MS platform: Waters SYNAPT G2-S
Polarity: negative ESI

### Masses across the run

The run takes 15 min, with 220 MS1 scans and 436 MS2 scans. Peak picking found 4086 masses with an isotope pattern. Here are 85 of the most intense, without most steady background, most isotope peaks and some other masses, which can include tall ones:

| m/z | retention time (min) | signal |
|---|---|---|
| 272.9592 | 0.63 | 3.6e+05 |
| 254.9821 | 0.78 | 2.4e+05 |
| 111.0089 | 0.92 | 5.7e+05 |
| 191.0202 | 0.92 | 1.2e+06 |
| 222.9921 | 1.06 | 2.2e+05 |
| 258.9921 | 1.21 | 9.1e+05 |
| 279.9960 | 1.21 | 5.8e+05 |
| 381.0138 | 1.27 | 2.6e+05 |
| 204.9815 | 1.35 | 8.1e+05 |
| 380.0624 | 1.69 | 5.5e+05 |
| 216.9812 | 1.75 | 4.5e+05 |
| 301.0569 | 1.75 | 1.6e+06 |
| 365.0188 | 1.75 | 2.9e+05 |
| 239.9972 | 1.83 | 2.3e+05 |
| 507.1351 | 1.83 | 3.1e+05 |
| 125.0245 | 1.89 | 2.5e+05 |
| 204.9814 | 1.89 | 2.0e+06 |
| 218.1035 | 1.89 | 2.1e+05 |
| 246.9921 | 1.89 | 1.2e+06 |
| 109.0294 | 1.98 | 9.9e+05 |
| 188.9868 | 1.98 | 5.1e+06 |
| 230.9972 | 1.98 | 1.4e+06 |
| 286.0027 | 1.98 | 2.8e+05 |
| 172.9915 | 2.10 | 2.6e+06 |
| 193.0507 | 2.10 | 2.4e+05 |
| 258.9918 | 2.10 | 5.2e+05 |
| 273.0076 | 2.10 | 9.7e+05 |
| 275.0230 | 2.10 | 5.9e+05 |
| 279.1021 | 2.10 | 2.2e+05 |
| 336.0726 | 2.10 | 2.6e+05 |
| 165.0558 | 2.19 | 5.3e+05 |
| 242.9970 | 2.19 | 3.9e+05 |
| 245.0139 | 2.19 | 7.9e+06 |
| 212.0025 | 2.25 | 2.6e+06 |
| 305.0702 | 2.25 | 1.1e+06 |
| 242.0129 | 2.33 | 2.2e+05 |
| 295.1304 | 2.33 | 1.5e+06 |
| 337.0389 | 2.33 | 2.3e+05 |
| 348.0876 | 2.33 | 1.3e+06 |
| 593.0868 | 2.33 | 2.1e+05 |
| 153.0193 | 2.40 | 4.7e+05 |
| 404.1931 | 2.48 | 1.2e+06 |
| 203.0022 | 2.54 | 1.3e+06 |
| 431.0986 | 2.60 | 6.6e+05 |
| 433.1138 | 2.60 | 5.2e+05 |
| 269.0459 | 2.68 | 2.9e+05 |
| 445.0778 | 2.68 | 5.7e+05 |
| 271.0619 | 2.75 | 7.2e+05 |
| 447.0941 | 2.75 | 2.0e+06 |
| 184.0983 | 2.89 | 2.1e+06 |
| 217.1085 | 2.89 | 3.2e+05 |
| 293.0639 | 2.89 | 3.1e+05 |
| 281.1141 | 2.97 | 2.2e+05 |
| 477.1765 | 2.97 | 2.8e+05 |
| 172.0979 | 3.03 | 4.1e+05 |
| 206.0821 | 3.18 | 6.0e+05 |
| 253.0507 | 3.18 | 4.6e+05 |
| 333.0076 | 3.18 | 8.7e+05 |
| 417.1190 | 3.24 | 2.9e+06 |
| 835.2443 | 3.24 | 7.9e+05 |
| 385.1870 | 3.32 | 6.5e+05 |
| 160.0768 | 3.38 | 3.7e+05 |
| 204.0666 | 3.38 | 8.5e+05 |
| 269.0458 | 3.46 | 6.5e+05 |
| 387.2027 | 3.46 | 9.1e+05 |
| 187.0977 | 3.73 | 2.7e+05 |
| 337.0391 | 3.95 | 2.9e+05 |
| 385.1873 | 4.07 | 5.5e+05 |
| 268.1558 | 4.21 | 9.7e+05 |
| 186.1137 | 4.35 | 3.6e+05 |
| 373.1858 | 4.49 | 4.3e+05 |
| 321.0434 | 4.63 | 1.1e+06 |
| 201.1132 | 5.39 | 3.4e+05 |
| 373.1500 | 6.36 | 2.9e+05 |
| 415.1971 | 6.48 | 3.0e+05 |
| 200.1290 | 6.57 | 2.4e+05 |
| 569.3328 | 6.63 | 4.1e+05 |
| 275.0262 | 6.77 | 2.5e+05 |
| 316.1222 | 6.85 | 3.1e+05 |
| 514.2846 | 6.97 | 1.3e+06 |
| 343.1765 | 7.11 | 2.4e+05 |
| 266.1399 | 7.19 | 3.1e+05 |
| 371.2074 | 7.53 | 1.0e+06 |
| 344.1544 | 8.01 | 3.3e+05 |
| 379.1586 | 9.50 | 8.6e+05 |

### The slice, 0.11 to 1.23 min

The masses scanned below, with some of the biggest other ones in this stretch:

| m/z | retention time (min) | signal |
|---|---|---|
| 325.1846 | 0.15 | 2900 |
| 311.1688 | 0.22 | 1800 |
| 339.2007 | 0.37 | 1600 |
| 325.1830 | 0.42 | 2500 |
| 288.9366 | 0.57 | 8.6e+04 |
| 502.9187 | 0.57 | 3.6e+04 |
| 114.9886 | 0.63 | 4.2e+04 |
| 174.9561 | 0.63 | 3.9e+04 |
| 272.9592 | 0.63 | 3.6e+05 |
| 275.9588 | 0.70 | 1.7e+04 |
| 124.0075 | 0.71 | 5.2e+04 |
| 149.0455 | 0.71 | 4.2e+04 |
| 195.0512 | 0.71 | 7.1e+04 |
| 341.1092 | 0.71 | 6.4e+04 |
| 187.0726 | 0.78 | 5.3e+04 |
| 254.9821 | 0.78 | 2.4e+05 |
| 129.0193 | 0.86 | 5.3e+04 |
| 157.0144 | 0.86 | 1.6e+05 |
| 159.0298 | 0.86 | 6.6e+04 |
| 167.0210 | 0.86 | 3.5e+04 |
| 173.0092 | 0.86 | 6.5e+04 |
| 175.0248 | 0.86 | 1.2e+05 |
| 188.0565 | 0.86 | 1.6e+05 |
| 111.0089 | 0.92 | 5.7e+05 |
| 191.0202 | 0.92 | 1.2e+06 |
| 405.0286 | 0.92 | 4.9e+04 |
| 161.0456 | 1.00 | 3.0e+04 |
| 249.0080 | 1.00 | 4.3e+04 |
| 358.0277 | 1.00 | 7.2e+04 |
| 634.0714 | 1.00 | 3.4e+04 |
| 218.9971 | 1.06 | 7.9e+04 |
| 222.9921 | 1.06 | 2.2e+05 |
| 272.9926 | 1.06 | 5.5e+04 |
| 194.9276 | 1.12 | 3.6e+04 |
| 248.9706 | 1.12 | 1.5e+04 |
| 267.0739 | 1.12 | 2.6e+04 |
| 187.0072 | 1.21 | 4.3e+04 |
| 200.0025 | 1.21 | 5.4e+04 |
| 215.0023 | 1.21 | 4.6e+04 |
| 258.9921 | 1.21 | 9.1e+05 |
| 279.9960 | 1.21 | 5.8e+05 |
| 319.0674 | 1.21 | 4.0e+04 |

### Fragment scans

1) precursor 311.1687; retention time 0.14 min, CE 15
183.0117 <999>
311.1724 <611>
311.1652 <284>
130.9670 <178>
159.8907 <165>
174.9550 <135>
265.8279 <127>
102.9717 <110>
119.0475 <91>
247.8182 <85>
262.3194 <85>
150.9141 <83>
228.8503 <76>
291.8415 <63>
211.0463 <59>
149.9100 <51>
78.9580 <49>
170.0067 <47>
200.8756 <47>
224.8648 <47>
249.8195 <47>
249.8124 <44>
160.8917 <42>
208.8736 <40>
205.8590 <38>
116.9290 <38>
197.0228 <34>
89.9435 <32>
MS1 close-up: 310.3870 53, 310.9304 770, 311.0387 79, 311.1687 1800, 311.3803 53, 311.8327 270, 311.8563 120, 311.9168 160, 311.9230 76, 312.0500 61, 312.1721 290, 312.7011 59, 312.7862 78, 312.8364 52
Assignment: Likely formula C17H28O3S ([M-H]-, ion C17H27O3S-). Confidence 0.81.
Structure candidates for C17H28O3S [M-H]-, most likely first:
4-undecylbenzenesulfonic acid, CCCCCCCCCCCc1ccc(S(=O)(=O)O)cc1, p=14%
4-undecan-3-ylbenzenesulfonic acid, CCCCCCCCC(CC)c1ccc(S(=O)(=O)O)cc1, p=3%
other, p=83%
Peak assignments:
311.1724 C17H27O3S- (precursor)
311.1652 C17H27O3S- (precursor)
183.0117 C8H7O3S- (loss of C9H20)

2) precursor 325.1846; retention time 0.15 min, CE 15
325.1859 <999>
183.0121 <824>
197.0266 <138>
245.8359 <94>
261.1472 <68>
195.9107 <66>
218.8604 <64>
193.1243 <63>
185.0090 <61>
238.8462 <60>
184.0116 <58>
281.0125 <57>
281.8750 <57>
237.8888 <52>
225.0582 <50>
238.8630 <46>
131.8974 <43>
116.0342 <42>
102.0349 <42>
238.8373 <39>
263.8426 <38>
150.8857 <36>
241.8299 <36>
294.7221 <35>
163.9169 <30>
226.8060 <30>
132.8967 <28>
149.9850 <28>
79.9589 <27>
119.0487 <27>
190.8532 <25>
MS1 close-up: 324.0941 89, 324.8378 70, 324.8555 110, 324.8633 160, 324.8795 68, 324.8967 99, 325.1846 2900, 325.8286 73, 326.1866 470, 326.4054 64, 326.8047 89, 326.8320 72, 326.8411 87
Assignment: Best ion formula, uncertain: C18H29O3S-. Confidence 0.63.
Peak assignments:
325.1859 C18H29O3S- (precursor)
225.0582 C11H13O3S- (loss of C7H16)
197.0266 C9H9O3S- (loss of C9H20)
193.1243 C12H17O2- (loss of C6H12OS)
183.0121 C8H7O3S- (loss of C10H22)

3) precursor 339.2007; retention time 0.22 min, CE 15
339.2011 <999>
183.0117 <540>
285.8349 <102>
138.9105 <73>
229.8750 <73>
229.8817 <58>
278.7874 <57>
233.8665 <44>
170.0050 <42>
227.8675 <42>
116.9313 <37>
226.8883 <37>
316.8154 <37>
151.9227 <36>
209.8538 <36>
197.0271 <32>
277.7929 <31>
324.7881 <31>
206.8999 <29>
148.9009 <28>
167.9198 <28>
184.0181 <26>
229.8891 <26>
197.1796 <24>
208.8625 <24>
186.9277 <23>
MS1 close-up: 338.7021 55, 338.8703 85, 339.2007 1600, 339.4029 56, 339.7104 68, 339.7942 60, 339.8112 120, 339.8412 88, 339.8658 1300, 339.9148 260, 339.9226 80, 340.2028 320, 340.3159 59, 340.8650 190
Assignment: Likely formula C19H32O3S ([M-H]-, ion C19H31O3S-). Confidence 0.84. The spectrum may be mixed.
Structure candidates for C19H32O3S [M-H]-, most likely first:
4-tridecylbenzenesulfonic acid, CCCCCCCCCCCCCc1ccc(S(=O)(=O)O)cc1, p=38%
3-tridecylbenzenesulfonic acid, CCCCCCCCCCCCCc1cccc(S(=O)(=O)O)c1, p=4%
4-tridecan-3-ylbenzenesulfonic acid, CCCCCCCCCCC(CC)c1ccc(S(=O)(=O)O)cc1, p=3%
other, p=55%
Peak assignments:
339.2011 C19H31O3S- (precursor)
197.0271 C9H9O3S- (loss of C10H22)
183.0117 C8H7O3S- (loss of C11H24)

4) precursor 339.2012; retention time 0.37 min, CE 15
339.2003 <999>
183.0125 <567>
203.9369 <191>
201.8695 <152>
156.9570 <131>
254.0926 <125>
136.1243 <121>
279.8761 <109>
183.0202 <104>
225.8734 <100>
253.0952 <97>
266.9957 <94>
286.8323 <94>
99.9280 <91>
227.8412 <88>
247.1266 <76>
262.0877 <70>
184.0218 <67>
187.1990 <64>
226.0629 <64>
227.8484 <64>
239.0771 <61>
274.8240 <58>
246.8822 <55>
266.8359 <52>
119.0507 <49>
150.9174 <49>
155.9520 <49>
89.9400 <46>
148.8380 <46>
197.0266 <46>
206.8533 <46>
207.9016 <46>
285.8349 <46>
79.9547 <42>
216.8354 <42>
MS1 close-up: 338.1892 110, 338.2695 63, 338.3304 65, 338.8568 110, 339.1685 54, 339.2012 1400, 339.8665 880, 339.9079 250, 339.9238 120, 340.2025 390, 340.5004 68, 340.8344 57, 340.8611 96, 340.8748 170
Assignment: Best ion formula, uncertain: C19H31O3S-. A better scan would help confirm this. The spectrum may be mixed.

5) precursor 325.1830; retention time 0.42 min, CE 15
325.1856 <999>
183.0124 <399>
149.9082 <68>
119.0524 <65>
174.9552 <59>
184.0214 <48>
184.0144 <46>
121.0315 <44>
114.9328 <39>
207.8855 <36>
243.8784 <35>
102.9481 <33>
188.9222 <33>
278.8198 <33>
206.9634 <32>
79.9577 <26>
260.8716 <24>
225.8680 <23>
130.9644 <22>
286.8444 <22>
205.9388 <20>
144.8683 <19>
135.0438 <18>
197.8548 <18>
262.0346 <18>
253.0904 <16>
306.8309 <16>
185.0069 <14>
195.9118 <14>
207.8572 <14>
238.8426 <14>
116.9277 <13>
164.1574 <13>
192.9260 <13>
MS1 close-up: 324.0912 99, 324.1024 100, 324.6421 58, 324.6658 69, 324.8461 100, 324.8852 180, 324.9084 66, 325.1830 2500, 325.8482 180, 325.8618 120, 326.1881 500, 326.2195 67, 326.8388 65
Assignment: Best ion formula, uncertain: C18H29O3S-. The call may need more than this one scan. Confidence 0.57.
Structure candidates for C18H30O3S [M-H]-, most likely first:
4-dodecan-3-ylbenzenesulfonic acid, CCCCCCCCCC(CC)c1ccc(S(=O)(=O)O)cc1, p=10%
2-dodecylbenzenesulfonic acid, CCCCCCCCCCCCc1ccccc1S(=O)(=O)O, p=5%
4-dodecan-6-ylbenzenesulfonic acid, CCCCCCC(CCCCC)c1ccc(S(=O)(=O)O)cc1, p=4%
4-dodecan-5-ylbenzenesulfonic acid, CCCCCCCC(CCCC)c1ccc(S(=O)(=O)O)cc1, p=4%
Dodecylbenzenesulfonic acid, CCCCCCCCCCCCc1ccc(S(=O)(=O)O)cc1, p=3%
other, p=74%
Peak assignments:
325.1856 C18H29O3S- (precursor)
183.0124 C8H7O3S- (loss of C10H22)
135.0438 C8H7O2- (loss of C10H22OS)
121.0315 C4H9O2S-
119.0524 C5H11OS-

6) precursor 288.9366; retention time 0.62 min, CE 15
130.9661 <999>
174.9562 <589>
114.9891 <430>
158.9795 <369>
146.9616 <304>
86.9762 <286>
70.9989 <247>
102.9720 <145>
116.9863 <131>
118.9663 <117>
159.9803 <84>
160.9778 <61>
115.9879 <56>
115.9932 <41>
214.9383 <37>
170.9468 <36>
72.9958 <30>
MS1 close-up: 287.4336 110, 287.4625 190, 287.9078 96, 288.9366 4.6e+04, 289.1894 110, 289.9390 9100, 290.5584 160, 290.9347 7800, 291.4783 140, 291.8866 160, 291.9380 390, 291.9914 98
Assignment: Reads as inorganic or metal-containing ion. Confidence 0.80.

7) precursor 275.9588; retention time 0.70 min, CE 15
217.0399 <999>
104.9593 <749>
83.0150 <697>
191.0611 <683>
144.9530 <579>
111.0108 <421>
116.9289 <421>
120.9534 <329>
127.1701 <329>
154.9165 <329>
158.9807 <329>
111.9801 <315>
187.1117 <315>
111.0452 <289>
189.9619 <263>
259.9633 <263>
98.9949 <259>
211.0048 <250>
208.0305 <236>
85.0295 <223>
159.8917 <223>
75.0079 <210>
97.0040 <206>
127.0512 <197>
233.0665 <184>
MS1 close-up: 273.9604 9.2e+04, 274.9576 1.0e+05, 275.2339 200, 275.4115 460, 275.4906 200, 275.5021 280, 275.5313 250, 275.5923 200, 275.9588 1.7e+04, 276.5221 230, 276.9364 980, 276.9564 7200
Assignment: By mass alone: 75.0079 C2H3O3-. Formula: undetermined. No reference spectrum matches.

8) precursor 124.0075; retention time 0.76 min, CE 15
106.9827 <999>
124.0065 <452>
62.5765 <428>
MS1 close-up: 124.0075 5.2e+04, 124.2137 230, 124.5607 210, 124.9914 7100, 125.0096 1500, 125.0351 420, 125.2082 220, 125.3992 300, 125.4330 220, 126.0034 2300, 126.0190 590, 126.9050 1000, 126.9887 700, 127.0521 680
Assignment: Ion formula C2H6NO3S-; adduct and structure open. A better scan would help confirm this.

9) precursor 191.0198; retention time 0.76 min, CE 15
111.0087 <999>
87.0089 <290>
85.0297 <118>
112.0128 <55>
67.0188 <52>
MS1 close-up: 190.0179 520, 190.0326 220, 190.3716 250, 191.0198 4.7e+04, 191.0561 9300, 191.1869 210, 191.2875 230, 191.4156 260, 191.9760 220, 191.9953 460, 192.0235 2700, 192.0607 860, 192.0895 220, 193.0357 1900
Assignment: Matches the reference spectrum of Citric acid. Formula C6H8O7, ion [M-H]-, structure O=C(O)CC(O)(CC(=O)O)C(=O)O.
Peak assignments:
111.0087 C5H3O3- (loss of CH4O4)
87.0089 C3H3O3- (loss of C3H4O4)
85.0297 C4H5O2- (loss of C2H2O5)
67.0188 C4H3O- (loss of C2H4O6)

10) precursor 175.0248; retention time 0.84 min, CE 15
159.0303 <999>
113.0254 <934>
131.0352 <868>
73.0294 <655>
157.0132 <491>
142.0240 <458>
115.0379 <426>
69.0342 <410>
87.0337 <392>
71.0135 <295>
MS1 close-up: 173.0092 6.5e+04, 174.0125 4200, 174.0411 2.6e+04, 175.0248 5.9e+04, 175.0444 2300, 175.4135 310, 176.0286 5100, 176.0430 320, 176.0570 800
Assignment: Ion formula C6H7O6-; adduct and structure open. Confidence 1.00.
Peak assignments:
157.0132 C6H5O5- (loss of H2O)
131.0352 C5H7O4- (loss of CO2)
113.0254 C5H5O3- (loss of CH2O3)
73.0294 C3H5O2- (loss of C3H2O4)
71.0135 C3H3O2- (loss of C3H4O4)
69.0342 C4H5O- (loss of C2H2O5)

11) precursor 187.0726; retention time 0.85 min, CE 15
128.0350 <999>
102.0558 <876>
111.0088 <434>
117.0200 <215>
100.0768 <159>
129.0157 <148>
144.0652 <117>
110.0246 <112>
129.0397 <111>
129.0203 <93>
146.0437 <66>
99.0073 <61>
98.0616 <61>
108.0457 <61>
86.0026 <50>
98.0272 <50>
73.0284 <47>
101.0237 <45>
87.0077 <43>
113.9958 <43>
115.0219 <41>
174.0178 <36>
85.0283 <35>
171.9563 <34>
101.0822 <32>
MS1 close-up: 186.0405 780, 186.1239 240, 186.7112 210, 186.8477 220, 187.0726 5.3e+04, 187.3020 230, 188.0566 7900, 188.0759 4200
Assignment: Likely formula C7H12N2O4 ([M-H]-, ion C7H11N2O4-). Confidence 0.98.
Structure candidates for C7H12N2O4 [M-H]-, most likely first:
2-(1-aminoethenylamino)pentanedioic acid, C=C(N)NC(CCC(=O)O)C(=O)O, p=19%
Aceglutamide, CC(=O)NC(CCC(N)=O)C(=O)O, p=5%
2-(methyliminomethylamino)pentanedioic acid, CN=CNC(CCC(=O)O)C(=O)O, p=5%
other, p=71%
Peak assignments:
129.0203 C5H5O4- (loss of C2H6N2)
128.0350 C5H6NO3- (loss of C2H5NO)
117.0200 C4H5O4- (loss of C3H6N2)
111.0088 C5H3O3- (loss of C2H8N2O)
110.0246 C5H4NO2- (loss of C2H7NO2)
108.0457 C6H6NO- (loss of CH5NO3)
102.0558 C4H8NO2- (loss of C3H3NO2)
101.0237 C4H5O3- (loss of C3H6N2O)
100.0768 C5H10NO- (loss of C2HNO3)
99.0073 C4H3O3- (loss of C3H8N2O)
98.0616 C5H8NO- (loss of C2H3NO3)
87.0077 C3H3O3- (loss of C4H8N2O)
73.0284 C3H5O2- (loss of C4H6N2O2)

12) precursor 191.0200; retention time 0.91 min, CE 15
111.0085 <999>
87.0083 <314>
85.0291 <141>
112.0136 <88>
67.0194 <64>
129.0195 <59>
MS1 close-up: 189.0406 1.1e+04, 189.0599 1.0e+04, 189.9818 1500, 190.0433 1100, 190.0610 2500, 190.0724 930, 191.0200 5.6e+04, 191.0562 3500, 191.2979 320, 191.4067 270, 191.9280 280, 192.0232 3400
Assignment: C6H8O7, seen as [M-H]-. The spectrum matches Citric acid, O=C(O)CC(O)(CC(=O)O)C(=O)O (MSI level 2).
Peak assignments:
129.0195 C5H5O4- (loss of CH2O3)
111.0085 C5H3O3- (loss of CH4O4)
87.0083 C3H3O3- (loss of C3H4O4)
85.0291 C4H5O2- (loss of C2H2O5)

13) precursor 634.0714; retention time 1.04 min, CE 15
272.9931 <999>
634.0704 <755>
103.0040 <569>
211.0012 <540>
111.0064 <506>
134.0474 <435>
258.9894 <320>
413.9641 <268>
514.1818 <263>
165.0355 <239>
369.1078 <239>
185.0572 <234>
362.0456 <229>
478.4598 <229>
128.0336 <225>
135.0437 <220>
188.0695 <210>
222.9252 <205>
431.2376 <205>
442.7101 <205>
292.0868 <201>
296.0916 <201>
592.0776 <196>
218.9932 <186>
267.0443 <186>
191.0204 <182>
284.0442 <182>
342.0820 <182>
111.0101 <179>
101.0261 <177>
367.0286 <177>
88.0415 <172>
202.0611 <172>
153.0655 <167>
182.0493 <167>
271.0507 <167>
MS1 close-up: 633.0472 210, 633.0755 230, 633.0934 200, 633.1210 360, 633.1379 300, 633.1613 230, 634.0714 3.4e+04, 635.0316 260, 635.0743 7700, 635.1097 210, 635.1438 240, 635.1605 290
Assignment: By mass alone: 103.0040 C3H3O4-, 88.0415 C3H6NO2-. Formula: undetermined. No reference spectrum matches.

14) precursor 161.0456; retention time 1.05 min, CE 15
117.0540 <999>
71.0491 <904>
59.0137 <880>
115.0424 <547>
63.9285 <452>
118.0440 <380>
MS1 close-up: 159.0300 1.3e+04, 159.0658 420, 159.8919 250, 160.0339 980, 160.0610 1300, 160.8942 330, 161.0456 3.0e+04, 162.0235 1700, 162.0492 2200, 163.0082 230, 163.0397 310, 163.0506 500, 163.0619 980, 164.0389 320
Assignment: Ion formula C6H9O5-; adduct and structure open.

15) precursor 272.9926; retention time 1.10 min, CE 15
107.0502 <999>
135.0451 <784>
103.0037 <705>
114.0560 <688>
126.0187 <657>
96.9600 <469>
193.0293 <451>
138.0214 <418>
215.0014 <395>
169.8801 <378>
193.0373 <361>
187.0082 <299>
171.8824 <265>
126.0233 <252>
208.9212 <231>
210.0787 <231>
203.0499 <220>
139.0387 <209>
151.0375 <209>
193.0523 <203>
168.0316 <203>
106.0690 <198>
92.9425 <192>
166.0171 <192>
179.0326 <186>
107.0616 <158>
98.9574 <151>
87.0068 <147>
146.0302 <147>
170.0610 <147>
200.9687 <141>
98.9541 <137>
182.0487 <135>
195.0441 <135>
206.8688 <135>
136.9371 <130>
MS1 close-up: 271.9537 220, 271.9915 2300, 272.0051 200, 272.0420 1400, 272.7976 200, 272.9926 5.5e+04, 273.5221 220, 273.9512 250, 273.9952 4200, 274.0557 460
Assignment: Losses from the precursor: SO3 to 193.0373, C6H8O6 to 96.9600. By mass alone: 103.0037 C3H3O4-. Formula: undetermined. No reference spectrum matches.

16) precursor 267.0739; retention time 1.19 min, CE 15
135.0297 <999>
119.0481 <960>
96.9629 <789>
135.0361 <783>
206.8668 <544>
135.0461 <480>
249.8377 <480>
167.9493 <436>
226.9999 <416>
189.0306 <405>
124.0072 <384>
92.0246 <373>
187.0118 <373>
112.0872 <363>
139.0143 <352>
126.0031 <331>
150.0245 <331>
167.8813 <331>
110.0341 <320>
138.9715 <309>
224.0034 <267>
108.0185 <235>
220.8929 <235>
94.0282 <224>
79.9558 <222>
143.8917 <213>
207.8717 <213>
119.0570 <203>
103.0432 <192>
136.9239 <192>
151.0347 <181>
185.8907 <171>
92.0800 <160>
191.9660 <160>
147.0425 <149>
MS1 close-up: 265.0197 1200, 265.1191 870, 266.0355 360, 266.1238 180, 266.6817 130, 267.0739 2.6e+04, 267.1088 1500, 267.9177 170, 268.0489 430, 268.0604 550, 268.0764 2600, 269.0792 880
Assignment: Best ion formula, uncertain: C10H11N4O5-. Some main peaks are unassigned, so the spectrum may be mixed.

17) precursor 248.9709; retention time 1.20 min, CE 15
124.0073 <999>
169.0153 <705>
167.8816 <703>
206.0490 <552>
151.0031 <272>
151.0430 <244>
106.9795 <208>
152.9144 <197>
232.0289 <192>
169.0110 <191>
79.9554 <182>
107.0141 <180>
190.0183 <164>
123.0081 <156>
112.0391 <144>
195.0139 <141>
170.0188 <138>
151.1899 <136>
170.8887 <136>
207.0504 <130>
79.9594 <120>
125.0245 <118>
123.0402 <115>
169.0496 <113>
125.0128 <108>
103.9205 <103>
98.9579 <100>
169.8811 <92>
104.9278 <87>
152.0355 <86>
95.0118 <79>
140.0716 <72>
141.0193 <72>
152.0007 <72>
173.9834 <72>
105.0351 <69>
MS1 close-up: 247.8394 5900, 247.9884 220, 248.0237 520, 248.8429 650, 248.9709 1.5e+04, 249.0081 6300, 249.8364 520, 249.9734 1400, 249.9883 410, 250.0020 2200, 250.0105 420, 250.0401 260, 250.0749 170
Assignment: Best ion formula, uncertain: C7H5O8S-. Some main peaks are unassigned, so the spectrum may be mixed.

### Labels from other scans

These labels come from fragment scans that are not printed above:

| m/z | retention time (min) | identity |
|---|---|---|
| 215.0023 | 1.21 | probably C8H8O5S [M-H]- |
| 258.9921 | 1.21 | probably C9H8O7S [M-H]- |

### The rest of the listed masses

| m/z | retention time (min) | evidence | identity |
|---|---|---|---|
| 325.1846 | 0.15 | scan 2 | tentatively C18H29O3S- |
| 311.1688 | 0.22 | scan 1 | probably C17H28O3S [M-H]- |
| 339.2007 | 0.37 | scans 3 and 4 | probably C19H32O3S [M-H]- (the spectrum may be mixed) |
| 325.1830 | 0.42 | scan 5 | tentatively C18H29O3S- |
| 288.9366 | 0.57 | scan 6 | probably an inorganic or metal-containing ion |
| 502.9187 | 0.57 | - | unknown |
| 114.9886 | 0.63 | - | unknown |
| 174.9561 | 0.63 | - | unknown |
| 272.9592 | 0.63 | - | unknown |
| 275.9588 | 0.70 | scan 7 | unknown |
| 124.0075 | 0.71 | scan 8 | probably C2H6NO3S- |
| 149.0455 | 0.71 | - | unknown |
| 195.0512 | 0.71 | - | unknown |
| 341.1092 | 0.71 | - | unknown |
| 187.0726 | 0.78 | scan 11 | probably C7H12N2O4 [M-H]- |
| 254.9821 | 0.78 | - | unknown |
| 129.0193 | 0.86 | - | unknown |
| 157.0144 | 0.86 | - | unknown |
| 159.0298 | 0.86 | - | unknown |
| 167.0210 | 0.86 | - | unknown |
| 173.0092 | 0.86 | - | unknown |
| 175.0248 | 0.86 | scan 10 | C6H7O6- |
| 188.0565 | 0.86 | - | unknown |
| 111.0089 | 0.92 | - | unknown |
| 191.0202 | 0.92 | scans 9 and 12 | putatively Citric acid, C6H8O7 [M-H]- |
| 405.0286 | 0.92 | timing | probably [2M+Na-2H]- of the molecule that gives 191.0202 (putatively Citric acid) |
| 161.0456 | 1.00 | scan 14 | probably C6H9O5- |
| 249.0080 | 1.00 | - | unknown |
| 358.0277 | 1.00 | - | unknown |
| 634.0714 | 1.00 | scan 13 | unknown |
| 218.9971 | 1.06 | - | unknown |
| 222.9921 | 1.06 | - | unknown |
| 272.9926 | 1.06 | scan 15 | unknown |
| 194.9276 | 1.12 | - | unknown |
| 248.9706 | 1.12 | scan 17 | tentatively C7H5O8S- (the spectrum may be mixed) |
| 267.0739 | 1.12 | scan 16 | tentatively C10H11N4O5- (the spectrum may be mixed) |
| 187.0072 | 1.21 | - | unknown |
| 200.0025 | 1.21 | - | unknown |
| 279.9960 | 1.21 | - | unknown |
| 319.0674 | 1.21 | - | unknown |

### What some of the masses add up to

- At 0.92 min, 2 masses probably come from one molecule, putatively Citric acid (C6H8O7): 191.0202 [M-H]- and 405.0286 [2M+Na-2H]-.